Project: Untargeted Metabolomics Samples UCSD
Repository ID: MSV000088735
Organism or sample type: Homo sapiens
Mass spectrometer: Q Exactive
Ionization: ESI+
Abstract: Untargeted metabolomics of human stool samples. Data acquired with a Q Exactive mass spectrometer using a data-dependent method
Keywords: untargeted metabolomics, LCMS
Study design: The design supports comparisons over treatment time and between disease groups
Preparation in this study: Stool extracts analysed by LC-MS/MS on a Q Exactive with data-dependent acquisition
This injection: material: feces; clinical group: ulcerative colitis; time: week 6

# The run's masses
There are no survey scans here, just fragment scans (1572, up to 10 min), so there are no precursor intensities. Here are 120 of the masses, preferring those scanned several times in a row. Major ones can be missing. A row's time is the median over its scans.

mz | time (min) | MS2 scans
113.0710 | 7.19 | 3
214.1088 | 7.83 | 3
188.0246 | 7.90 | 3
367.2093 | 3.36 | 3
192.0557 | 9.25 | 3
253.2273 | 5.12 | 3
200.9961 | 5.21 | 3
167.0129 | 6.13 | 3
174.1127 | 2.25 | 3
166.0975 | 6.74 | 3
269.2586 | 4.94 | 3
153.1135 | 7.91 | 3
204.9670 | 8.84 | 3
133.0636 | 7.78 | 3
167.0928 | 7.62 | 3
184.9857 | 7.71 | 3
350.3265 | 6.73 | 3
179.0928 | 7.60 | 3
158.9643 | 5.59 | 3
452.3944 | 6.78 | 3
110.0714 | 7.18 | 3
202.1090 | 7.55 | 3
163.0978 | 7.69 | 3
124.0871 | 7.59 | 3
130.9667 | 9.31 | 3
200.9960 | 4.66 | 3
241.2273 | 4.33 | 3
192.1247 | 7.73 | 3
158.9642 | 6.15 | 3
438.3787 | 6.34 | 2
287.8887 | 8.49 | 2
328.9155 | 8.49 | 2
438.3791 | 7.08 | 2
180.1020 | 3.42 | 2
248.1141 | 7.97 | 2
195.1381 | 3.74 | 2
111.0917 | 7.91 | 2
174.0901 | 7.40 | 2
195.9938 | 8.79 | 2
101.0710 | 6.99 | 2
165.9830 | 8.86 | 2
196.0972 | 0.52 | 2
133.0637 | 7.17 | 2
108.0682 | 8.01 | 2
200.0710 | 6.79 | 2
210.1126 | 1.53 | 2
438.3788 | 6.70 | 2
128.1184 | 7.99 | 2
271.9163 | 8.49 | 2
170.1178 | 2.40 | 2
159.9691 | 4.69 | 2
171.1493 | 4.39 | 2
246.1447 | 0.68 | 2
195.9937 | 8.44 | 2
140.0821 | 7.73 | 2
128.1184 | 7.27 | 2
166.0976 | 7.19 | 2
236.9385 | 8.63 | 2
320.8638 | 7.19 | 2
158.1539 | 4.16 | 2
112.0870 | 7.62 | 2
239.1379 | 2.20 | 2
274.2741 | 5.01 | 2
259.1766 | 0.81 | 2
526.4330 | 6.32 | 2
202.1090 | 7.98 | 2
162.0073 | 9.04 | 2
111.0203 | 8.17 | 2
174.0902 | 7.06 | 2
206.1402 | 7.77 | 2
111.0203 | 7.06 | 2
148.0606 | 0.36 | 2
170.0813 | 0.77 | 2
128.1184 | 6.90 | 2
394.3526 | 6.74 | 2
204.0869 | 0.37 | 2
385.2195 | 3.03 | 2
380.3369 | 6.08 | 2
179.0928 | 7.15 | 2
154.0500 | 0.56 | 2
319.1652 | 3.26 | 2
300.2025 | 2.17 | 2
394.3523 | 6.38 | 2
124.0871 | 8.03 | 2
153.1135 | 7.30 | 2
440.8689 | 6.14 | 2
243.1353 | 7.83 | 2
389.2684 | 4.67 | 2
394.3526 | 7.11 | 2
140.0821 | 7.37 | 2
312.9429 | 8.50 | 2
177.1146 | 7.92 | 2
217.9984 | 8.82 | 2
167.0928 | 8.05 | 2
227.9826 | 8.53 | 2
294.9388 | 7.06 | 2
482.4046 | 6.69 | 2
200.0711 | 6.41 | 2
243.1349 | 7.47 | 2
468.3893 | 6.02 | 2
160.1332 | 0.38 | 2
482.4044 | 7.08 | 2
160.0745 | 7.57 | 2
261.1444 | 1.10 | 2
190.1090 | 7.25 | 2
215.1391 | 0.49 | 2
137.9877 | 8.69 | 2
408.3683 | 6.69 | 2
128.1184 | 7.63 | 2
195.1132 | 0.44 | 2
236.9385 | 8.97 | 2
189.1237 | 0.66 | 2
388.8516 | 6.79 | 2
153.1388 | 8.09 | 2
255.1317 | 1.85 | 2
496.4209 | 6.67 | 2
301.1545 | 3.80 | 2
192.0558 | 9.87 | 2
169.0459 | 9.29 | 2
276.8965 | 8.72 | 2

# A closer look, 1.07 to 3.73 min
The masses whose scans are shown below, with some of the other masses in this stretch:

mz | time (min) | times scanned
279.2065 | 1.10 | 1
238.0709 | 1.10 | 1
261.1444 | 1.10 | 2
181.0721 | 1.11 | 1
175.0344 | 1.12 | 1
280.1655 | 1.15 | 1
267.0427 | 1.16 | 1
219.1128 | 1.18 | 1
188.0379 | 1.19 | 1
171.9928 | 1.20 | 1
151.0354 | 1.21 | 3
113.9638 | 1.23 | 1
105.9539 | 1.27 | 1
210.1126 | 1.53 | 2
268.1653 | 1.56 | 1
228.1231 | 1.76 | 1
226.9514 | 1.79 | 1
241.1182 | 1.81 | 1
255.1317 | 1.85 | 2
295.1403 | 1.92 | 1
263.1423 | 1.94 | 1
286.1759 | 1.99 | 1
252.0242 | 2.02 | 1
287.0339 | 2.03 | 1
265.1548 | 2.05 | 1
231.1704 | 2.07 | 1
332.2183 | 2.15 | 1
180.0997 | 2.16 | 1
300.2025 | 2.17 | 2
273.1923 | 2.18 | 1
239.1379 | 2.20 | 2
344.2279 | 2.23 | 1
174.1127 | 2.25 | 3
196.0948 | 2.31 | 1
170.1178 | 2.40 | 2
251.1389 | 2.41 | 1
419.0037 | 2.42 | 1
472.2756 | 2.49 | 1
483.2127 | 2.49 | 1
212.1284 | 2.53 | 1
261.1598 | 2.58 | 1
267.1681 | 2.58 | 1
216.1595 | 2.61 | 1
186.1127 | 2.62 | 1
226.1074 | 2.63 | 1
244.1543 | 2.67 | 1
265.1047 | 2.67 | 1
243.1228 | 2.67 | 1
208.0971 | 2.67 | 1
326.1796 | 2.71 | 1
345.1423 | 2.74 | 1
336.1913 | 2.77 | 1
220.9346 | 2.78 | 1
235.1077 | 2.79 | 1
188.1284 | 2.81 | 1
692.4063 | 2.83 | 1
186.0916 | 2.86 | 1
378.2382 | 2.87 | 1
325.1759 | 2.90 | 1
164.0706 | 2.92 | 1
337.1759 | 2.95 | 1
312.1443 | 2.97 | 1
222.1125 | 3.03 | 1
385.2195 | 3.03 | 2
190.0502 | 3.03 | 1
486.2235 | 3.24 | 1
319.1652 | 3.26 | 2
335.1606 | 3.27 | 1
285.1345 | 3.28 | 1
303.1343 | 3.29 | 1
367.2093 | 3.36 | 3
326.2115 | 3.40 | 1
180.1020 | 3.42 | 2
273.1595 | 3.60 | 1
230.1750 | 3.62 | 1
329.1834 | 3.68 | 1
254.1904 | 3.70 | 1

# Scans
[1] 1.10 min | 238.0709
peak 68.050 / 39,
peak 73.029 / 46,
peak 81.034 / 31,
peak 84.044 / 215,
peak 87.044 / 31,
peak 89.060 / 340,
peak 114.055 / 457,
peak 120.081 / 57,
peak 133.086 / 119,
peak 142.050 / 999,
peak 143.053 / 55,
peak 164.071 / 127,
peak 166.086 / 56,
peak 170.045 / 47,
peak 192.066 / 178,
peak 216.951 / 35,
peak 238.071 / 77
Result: Tentatively O=C(CN1C(=O)CCC1C(=O)O)c1ccco1 (C11H11NO5, [M+H]+). Likely class: Carboxylic acids and derivatives.
Possible structures for C11H11NO5 [M+H]+ (probability): O=C(CN1C(=O)CCC1C(=O)O)c1ccco1: 0.69; other: 0.31
Assigned peaks: 238.071 C11H12NO5+ precursor; 192.066 C10H10NO3+ loss of CH2O2; 170.045 C7H8NO4+ loss of C4H4O; 166.086 C9H12NO2+ loss of C2O3; 164.071 C9H10NO2+ loss of C2H2O3; 142.050 C6H8NO3+ loss of C5H4O2; 120.081 C8H10N+ loss of C3H2O5; 114.055 C5H8NO2+ loss of C6H4O3; 84.044 C4H6NO+ loss of C7H6O4; 73.029 C3H5O2+ loss of C8H7NO3

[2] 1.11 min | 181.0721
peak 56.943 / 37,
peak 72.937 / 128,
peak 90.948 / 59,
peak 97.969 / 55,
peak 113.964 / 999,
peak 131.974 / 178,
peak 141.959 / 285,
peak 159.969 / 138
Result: The ion is C7H9N4O2+. This scan alone may not settle the call. Some main peaks are unassigned, so the spectrum may be mixed.

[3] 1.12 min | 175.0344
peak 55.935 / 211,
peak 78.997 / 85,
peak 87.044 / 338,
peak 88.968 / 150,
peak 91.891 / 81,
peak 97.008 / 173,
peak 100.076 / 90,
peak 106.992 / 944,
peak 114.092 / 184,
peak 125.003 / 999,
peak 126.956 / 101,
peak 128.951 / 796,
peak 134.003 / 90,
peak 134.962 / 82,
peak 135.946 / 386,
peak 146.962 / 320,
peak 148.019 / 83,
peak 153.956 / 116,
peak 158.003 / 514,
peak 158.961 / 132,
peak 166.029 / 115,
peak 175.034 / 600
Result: No confident match or formula.

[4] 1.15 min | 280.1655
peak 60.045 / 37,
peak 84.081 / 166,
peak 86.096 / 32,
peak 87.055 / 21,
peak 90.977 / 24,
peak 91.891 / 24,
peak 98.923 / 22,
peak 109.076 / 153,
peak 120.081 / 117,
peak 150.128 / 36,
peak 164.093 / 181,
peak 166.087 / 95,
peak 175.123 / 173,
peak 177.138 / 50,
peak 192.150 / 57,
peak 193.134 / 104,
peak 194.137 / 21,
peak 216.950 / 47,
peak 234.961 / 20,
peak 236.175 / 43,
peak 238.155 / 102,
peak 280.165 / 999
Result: Best ion formula, uncertain: C14H22N3O3+. This ion alone may not settle the call.
Assigned peaks: 280.165 C14H22N3O3+ precursor; 238.155 C12H20N3O2+ loss of C2H2O; 236.175 C13H22N3O+ loss of CO2; 193.134 C11H17N2O+ loss of C3H5NO2; 192.150 C11H18N3+ loss of C3H4O3; 177.138 C11H17N2+ loss of C3H5NO3; 175.123 C11H15N2+ loss of C3H7NO3; 166.087 C9H12NO2+ loss of C5H10N2O; 150.128 C10H16N+ loss of C4H6N2O3; 120.081 C8H10N+ loss of C6H12N2O3; 109.076 C6H9N2+ loss of C8H13NO3; 87.055 C3H7N2O+ loss of C11H15NO2; 86.096 C5H12N+ loss of C9H10N2O3; 84.081 C5H10N+ loss of C9H12N2O3; 60.045 C2H6NO+

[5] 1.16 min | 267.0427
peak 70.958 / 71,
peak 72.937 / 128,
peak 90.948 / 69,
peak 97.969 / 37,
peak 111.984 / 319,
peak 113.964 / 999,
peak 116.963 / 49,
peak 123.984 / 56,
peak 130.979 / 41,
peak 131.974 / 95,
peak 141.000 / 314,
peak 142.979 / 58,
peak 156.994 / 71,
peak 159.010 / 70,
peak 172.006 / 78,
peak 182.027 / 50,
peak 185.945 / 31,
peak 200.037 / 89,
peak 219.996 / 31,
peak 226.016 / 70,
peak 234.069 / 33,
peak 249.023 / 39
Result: Likely iron adduct ion: FeC10H15N2O3+.

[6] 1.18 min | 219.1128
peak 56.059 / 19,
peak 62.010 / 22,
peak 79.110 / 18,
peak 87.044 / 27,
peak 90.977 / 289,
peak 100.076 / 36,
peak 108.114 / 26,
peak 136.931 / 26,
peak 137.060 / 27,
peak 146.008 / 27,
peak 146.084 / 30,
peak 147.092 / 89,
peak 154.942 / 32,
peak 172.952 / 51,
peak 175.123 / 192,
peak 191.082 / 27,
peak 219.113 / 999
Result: Likely formula C12H14N2O2 ([M+H]+, ion C12H15N2O2+).

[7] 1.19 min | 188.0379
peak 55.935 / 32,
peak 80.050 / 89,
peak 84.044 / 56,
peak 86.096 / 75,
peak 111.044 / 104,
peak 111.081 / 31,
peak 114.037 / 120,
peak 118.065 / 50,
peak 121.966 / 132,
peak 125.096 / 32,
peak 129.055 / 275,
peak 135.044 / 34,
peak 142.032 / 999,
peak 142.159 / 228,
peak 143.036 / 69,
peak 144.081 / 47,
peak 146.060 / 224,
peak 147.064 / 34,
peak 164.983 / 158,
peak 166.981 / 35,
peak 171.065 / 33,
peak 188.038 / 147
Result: Tentatively O=C(O)C1CSC2CCC(=O)N21 (C7H9NO3S, [M+H]+).
Possible structures for C7H9NO3S [M+H]+ (probability): O=C(O)C1CSC2CCC(=O)N21: 0.54; other: 0.46
Assigned peaks: 188.038 C7H10NO3S+ precursor; 142.032 C6H8NOS+ loss of CH2O2; 129.055 C6H9O3+ loss of CHNS; 114.037 C5H8NS+ loss of C2H2O3; 111.044 C6H7O2+ loss of CH3NOS; 84.044 C4H6NO+ loss of C3H4O2S; 80.050 C5H6N+ loss of C2H4O3S

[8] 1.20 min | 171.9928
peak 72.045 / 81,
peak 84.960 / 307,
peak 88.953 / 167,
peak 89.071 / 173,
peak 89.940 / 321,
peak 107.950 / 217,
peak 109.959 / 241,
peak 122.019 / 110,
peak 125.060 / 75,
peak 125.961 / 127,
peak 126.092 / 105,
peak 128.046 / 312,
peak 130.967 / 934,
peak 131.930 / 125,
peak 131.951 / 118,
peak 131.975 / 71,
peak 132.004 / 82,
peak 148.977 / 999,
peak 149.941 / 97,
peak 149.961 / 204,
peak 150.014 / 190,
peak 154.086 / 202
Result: Reads as inorganic or metal-containing ion.

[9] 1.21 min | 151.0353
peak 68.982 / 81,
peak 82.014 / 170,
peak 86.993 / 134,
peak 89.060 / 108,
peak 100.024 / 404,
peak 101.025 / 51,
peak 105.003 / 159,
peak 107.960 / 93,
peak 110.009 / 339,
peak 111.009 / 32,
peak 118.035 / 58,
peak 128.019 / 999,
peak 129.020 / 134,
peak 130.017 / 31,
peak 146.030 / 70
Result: Likely magnesium adduct ion: MgC5H7N2O2+.

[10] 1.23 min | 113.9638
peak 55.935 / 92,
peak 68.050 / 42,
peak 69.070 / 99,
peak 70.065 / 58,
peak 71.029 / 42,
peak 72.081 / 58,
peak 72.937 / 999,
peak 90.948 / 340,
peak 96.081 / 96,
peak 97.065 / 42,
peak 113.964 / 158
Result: Likely iron adduct ion: FeC2H4NO+.

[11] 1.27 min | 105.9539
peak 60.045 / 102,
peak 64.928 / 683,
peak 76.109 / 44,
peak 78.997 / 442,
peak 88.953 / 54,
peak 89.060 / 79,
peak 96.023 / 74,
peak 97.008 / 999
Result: No annotation.

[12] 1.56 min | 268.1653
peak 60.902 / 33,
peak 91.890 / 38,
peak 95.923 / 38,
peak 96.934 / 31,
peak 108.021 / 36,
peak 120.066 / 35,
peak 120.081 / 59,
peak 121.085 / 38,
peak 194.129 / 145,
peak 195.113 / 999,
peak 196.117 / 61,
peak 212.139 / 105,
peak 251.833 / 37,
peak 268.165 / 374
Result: Likely formula C13H21N3O3 ([M+H]+, ion C13H22N3O3+).
Assigned peaks: 268.165 C13H22N3O3+ precursor; 212.139 C10H18N3O2+ loss of C3H4O; 195.113 C10H15N2O2+ loss of C3H7NO; 194.129 C10H16N3O+ loss of C3H6O2; 120.081 C8H10N+ loss of C5H12N2O3

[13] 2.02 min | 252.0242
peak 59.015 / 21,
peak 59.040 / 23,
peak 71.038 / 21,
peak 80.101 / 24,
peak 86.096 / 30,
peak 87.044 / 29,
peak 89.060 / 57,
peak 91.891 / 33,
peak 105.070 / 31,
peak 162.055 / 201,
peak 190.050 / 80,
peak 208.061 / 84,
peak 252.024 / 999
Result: No confident match or formula.

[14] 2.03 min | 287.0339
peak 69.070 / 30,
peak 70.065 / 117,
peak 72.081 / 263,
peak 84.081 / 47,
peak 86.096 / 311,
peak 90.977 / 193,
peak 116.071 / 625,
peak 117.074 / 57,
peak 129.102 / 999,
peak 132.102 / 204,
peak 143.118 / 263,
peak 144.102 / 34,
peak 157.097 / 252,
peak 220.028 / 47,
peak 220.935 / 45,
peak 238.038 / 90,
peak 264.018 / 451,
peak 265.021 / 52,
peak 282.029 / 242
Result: Fragments with one fitting formula: 86.096 C5H12N+, 72.081 C4H10N+, 70.065 C4H8N+. Commonly read as 86.096 (leucine or isoleucine immonium), though other structures fit.

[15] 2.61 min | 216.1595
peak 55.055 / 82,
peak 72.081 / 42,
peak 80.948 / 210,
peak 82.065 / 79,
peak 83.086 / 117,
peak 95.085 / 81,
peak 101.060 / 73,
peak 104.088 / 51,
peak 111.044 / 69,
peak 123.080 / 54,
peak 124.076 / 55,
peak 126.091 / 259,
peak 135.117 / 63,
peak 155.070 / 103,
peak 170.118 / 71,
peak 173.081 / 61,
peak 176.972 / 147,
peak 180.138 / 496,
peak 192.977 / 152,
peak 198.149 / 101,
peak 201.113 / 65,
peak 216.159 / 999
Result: Best ion formula, uncertain: C11H22NO3+. The call may need more than this one scan.
Assigned peaks: 216.159 C11H22NO3+ precursor; 198.149 C11H20NO2+ loss of H2O; 180.138 C11H18NO+ loss of 2 H2O; 170.118 C9H16NO2+ loss of C2H6O; 135.117 C10H15+; 126.091 C7H12NO+ loss of C4H10O2; 123.080 C8H11O+; 111.044 C6H7O2+; 101.060 C5H9O2+ loss of C6H13NO; 95.085 C7H11+ loss of C4H11NO3; 83.086 C6H11+ loss of C5H11NO3; 82.065 C5H8N+ loss of C6H14O3; 72.081 C4H10N+ loss of C7H12O3; 55.055 C4H7+ loss of C7H15NO3

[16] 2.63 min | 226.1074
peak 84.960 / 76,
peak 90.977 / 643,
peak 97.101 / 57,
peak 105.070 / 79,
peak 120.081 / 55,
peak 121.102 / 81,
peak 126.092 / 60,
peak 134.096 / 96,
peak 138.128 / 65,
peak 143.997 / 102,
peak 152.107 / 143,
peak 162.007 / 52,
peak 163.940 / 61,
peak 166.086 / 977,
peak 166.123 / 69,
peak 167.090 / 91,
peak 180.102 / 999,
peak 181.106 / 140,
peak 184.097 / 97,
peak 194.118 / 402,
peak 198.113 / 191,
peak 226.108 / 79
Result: Likely formula C11H15NO4 ([M+H]+, ion C11H16NO4+).
Assigned peaks: 226.108 C11H16NO4+ precursor; 198.113 C10H16NO3+ loss of CO; 184.097 C9H14NO3+ loss of C2H2O; 180.102 C10H14NO2+ loss of CH2O2; 166.086 C9H12NO2+ loss of C2H4O2; 152.107 C9H14NO+ loss of C2H2O3; 138.128 C9H16N+ loss of C2O4; 134.096 C9H12N+ loss of C2H4O4; 126.092 C7H12NO+ loss of C4H4O3; 121.102 C9H13+ loss of C2H3NO4; 120.081 C8H10N+ loss of C3H6O4; 105.070 C8H9+ loss of C3H7NO4; 97.101 C7H13+ loss of C4H3NO4

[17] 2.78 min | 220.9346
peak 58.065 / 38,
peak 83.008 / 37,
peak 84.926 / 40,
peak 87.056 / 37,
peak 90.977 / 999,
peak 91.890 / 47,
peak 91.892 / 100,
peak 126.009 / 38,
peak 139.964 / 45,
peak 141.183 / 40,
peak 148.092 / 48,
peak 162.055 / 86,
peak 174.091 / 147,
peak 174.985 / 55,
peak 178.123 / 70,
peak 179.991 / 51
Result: Reads as inorganic or metal-containing ion.

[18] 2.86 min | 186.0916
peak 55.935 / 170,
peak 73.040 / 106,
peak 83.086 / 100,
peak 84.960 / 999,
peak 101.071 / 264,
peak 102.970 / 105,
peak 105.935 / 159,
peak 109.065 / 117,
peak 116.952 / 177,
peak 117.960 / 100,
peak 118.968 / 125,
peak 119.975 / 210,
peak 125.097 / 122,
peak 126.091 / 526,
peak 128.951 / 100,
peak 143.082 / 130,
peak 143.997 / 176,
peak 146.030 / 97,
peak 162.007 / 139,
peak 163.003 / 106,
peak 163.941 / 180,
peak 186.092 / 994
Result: Not annotated.

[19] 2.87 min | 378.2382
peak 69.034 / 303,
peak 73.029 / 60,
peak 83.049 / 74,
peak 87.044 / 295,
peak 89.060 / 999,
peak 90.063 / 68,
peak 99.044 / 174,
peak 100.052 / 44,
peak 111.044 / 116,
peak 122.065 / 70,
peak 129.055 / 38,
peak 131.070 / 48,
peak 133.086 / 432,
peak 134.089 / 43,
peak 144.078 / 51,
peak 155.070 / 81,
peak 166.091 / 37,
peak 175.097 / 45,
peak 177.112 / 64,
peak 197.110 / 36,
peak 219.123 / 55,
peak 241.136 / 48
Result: Tentatively Leu-Val-Phe, CC(C)CC(N)C(=O)NC(C(=O)NC(Cc1ccccc1)C(=O)O)C(C)C or a related isomer (C20H31N3O4, [M+H]+).
Assigned peaks: 175.097 C8H15O4+; 155.070 C8H11O3+; 131.070 C6H11O3+; 111.044 C6H7O2+; 99.044 C5H7O2+; 87.044 C4H7O2+; 83.049 C5H7O+; 73.029 C3H5O2+; 69.034 C4H5O+

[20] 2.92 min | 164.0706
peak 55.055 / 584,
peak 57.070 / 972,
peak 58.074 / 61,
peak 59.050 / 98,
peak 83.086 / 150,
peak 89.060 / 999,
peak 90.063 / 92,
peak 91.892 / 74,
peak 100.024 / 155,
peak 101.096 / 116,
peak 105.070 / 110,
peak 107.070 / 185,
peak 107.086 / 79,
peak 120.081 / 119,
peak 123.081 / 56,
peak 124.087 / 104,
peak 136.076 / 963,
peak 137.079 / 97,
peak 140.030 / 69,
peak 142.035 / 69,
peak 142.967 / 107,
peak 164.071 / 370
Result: The ion is C9H10NO2+. This scan alone may not settle the call.

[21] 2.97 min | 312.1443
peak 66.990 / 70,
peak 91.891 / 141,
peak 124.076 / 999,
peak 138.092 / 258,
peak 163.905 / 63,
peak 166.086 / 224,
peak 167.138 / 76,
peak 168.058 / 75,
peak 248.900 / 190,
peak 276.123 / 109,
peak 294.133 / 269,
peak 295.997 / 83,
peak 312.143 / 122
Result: Likely formula C15H21NO6 ([M+H]+, ion C15H22NO6+).
Assigned peaks: 312.143 C15H22NO6+ precursor; 294.133 C15H20NO5+ loss of H2O; 276.123 C15H18NO4+ loss of 2 H2O; 166.086 C9H12NO2+ loss of C6H10O4; 138.092 C8H12NO+ loss of C7H10O5; 124.076 C7H10NO+ loss of C8H12O5

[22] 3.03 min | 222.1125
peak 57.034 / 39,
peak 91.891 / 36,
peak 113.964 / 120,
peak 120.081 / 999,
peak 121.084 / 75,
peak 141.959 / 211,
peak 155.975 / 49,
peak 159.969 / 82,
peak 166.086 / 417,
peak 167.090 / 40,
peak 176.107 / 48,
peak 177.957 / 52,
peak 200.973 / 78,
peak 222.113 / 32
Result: Tentatively 3-phenyl-2-(propanoylamino)propanoic acid, CCC(=O)NC(Cc1ccccc1)C(=O)O (C12H15NO3, [M+H]+). Likely class: Carboxylic acids and derivatives.
Possible structures for C12H15NO3 [M+H]+ (probability): 3-phenyl-2-(propanoylamino)propanoic acid, CCC(=O)NC(Cc1ccccc1)C(=O)O: 0.67; other: 0.33
Assigned peaks: 222.113 C12H16NO3+ precursor; 176.107 C11H14NO+ loss of CH2O2; 166.086 C9H12NO2+ loss of C3H4O; 120.081 C8H10N+ loss of C4H6O3

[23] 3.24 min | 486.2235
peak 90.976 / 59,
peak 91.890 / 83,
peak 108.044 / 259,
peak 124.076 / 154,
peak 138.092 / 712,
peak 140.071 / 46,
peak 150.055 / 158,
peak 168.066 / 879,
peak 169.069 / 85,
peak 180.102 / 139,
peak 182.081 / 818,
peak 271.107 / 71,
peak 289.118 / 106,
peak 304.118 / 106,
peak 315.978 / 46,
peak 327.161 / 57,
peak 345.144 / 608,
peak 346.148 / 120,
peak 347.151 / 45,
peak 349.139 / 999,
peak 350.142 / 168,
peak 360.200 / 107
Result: Candidate ion formulas, none certain: C25H32N3O7+, score 0.53. The first would be C25H31N3O7 as [M+H]+. Assuming C25H32N3O7+: peaks explained: 349.139 C17H21N2O6+, 345.144 C18H21N2O5+, 304.118 C16H18NO5+, 289.118 C15H17N2O4+, 271.107 C15H15N2O3+, 182.081 C9H12NO3+, 180.102 C10H14NO2+, 168.066 C8H10NO3+, 150.055 C8H8NO2+, 140.071 C7H10NO2+, 138.092 C8H12NO+, 124.076 C7H10NO+, 108.044 C6H6NO+.

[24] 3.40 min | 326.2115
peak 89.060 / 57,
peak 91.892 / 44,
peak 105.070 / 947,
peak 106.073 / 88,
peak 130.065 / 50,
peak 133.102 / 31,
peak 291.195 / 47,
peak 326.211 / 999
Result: Best ion formula, uncertain: C21H28NO2+.
Assigned peaks: 326.211 C21H28NO2+ precursor; 130.065 C9H8N+ loss of C12H20O2; 105.070 C8H9+

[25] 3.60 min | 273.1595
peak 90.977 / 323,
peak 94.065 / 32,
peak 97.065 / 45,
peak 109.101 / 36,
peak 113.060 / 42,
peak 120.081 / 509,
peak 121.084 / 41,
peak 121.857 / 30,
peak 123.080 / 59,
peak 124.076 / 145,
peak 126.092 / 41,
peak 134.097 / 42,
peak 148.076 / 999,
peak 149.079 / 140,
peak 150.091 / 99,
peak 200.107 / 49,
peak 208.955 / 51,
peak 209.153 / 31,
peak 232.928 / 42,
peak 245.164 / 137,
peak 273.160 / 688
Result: Mass differences fit CO to 245.164. Fragments with one fitting formula: 150.091 C9H12NO+, 124.076 C7H10NO+, 123.080 C8H11O+, 120.081 C8H10N+. Commonly read as 120.081 (phenylalanine immonium), though other structures fit.

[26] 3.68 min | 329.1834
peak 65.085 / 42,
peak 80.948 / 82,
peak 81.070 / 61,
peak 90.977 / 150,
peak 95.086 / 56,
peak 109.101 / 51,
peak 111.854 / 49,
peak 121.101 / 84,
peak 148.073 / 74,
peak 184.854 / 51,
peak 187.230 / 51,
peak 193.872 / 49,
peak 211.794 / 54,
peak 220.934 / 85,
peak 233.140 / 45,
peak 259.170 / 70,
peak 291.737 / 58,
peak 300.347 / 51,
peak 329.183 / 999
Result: Best ion formula, uncertain: C17H26N2NaO3+. This ion alone may not settle the call.

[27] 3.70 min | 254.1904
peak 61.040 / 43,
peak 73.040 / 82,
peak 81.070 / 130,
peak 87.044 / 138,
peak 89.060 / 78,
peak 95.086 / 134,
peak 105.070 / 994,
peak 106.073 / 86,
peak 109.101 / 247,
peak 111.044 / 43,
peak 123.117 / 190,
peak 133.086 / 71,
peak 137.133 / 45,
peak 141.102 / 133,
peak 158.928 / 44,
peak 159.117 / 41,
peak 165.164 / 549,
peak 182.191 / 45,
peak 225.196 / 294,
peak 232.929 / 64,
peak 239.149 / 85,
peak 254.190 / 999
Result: Best ion formula, uncertain: C18H24N+.
Assigned peaks: 254.190 C18H24N+ precursor; 165.164 C12H21+ loss of C6H3N; 159.117 C12H15+ loss of C6H9N; 137.133 C10H17+ loss of C8H7N; 123.117 C9H15+ loss of C9H9N; 109.101 C8H13+ loss of C10H11N; 105.070 C8H9+ loss of C10H15N; 95.086 C7H11+ loss of C11H13N; 81.070 C6H9+ loss of C12H15N

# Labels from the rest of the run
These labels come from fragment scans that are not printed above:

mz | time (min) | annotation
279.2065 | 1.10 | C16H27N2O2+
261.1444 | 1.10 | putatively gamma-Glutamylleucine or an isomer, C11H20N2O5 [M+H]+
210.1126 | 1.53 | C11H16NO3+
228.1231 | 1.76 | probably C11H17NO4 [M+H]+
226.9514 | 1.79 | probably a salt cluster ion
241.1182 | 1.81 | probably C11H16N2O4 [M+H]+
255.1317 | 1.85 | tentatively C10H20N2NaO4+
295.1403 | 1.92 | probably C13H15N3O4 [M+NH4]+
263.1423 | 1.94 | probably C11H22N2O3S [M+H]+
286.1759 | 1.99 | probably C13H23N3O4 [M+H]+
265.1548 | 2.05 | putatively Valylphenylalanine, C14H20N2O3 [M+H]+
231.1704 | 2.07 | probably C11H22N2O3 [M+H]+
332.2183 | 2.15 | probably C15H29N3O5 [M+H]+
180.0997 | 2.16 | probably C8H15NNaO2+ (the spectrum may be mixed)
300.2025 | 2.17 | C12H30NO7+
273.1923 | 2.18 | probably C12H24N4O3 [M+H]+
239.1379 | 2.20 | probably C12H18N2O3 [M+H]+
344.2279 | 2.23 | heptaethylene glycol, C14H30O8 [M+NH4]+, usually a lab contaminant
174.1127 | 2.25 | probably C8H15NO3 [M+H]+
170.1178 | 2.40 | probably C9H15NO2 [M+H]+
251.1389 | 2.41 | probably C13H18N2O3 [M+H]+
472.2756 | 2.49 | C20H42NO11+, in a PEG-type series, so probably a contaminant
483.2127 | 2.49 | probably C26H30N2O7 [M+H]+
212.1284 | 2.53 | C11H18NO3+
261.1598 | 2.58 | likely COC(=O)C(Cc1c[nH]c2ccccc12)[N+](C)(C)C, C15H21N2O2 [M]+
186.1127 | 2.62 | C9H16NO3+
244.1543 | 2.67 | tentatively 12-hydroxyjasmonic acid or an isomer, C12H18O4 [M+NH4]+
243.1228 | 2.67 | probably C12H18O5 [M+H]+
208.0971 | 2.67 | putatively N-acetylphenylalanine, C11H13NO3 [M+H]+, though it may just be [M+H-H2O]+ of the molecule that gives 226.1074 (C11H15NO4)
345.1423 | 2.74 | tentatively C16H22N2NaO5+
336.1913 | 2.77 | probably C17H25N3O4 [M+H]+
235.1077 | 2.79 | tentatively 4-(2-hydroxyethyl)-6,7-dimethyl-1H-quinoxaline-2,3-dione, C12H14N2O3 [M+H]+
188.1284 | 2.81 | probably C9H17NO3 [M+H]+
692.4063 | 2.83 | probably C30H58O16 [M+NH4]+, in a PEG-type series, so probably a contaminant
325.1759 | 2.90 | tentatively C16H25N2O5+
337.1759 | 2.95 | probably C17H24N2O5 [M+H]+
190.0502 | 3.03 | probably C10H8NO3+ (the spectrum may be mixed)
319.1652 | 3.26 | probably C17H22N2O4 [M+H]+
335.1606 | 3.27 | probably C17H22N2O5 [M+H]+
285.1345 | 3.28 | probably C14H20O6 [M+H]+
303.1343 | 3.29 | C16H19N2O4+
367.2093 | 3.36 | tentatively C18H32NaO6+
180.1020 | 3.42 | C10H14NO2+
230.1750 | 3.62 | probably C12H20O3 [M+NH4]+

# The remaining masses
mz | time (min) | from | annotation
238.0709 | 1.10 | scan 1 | tentatively O=C(CN1C(=O)CCC1C(=O)O)c1ccco1, C11H11NO5 [M+H]+
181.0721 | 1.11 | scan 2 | probably C7H9N4O2+ (the spectrum may be mixed)
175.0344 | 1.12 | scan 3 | unknown
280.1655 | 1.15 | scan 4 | tentatively C14H22N3O3+
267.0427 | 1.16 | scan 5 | probably an iron adduct ion
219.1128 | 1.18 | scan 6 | probably C12H14N2O2 [M+H]+
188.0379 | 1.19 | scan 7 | tentatively O=C(O)C1CSC2CCC(=O)N21, C7H9NO3S [M+H]+
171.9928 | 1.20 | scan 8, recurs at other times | probably an inorganic or metal-containing ion (perhaps background, or a peak's tail)
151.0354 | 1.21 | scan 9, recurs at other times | probably a magnesium adduct ion (perhaps background, or a peak's tail)
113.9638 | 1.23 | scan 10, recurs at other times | probably an iron adduct ion (perhaps background, or a peak's tail)
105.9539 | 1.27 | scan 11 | unknown
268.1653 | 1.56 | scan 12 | probably C13H21N3O3 [M+H]+
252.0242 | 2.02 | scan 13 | unknown
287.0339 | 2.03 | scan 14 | unknown
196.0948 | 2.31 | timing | probably [M+Na]+ of the molecule that gives 174.1127 (C8H15NO3)
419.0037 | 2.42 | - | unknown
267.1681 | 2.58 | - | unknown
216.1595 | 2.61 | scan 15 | tentatively C11H22NO3+
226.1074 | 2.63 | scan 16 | probably C11H15NO4 [M+H]+
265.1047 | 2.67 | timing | probably [M+Na]+ of the molecule that gives 243.1228 (C12H18O5)
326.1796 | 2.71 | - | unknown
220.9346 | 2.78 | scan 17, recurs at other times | probably an inorganic or metal-containing ion (perhaps background, or a peak's tail)
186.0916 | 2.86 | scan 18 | unknown
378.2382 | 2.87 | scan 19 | tentatively Leu-Val-Phe or an isomer, C20H31N3O4 [M+H]+
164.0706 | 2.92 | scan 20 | probably C9H10NO2+
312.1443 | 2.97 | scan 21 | probably C15H21NO6 [M+H]+
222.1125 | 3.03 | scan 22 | tentatively 3-phenyl-2-(propanoylamino)propanoic acid, C12H15NO3 [M+H]+
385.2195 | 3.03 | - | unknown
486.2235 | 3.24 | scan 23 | unknown
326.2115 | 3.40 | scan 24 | tentatively C21H28NO2+
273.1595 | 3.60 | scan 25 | unknown
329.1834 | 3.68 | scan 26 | tentatively C17H26N2NaO3+
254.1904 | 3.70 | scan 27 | tentatively C18H24N+

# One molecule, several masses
- At 2.25 min, 2 masses probably come from one molecule, C8H15NO3: 174.1127 [M+H]+ and 196.0948 [M+Na]+.
- At 2.67 min, 2 masses probably come from one molecule, C12H18O5: 243.1228 [M+H]+ and 265.1047 [M+Na]+.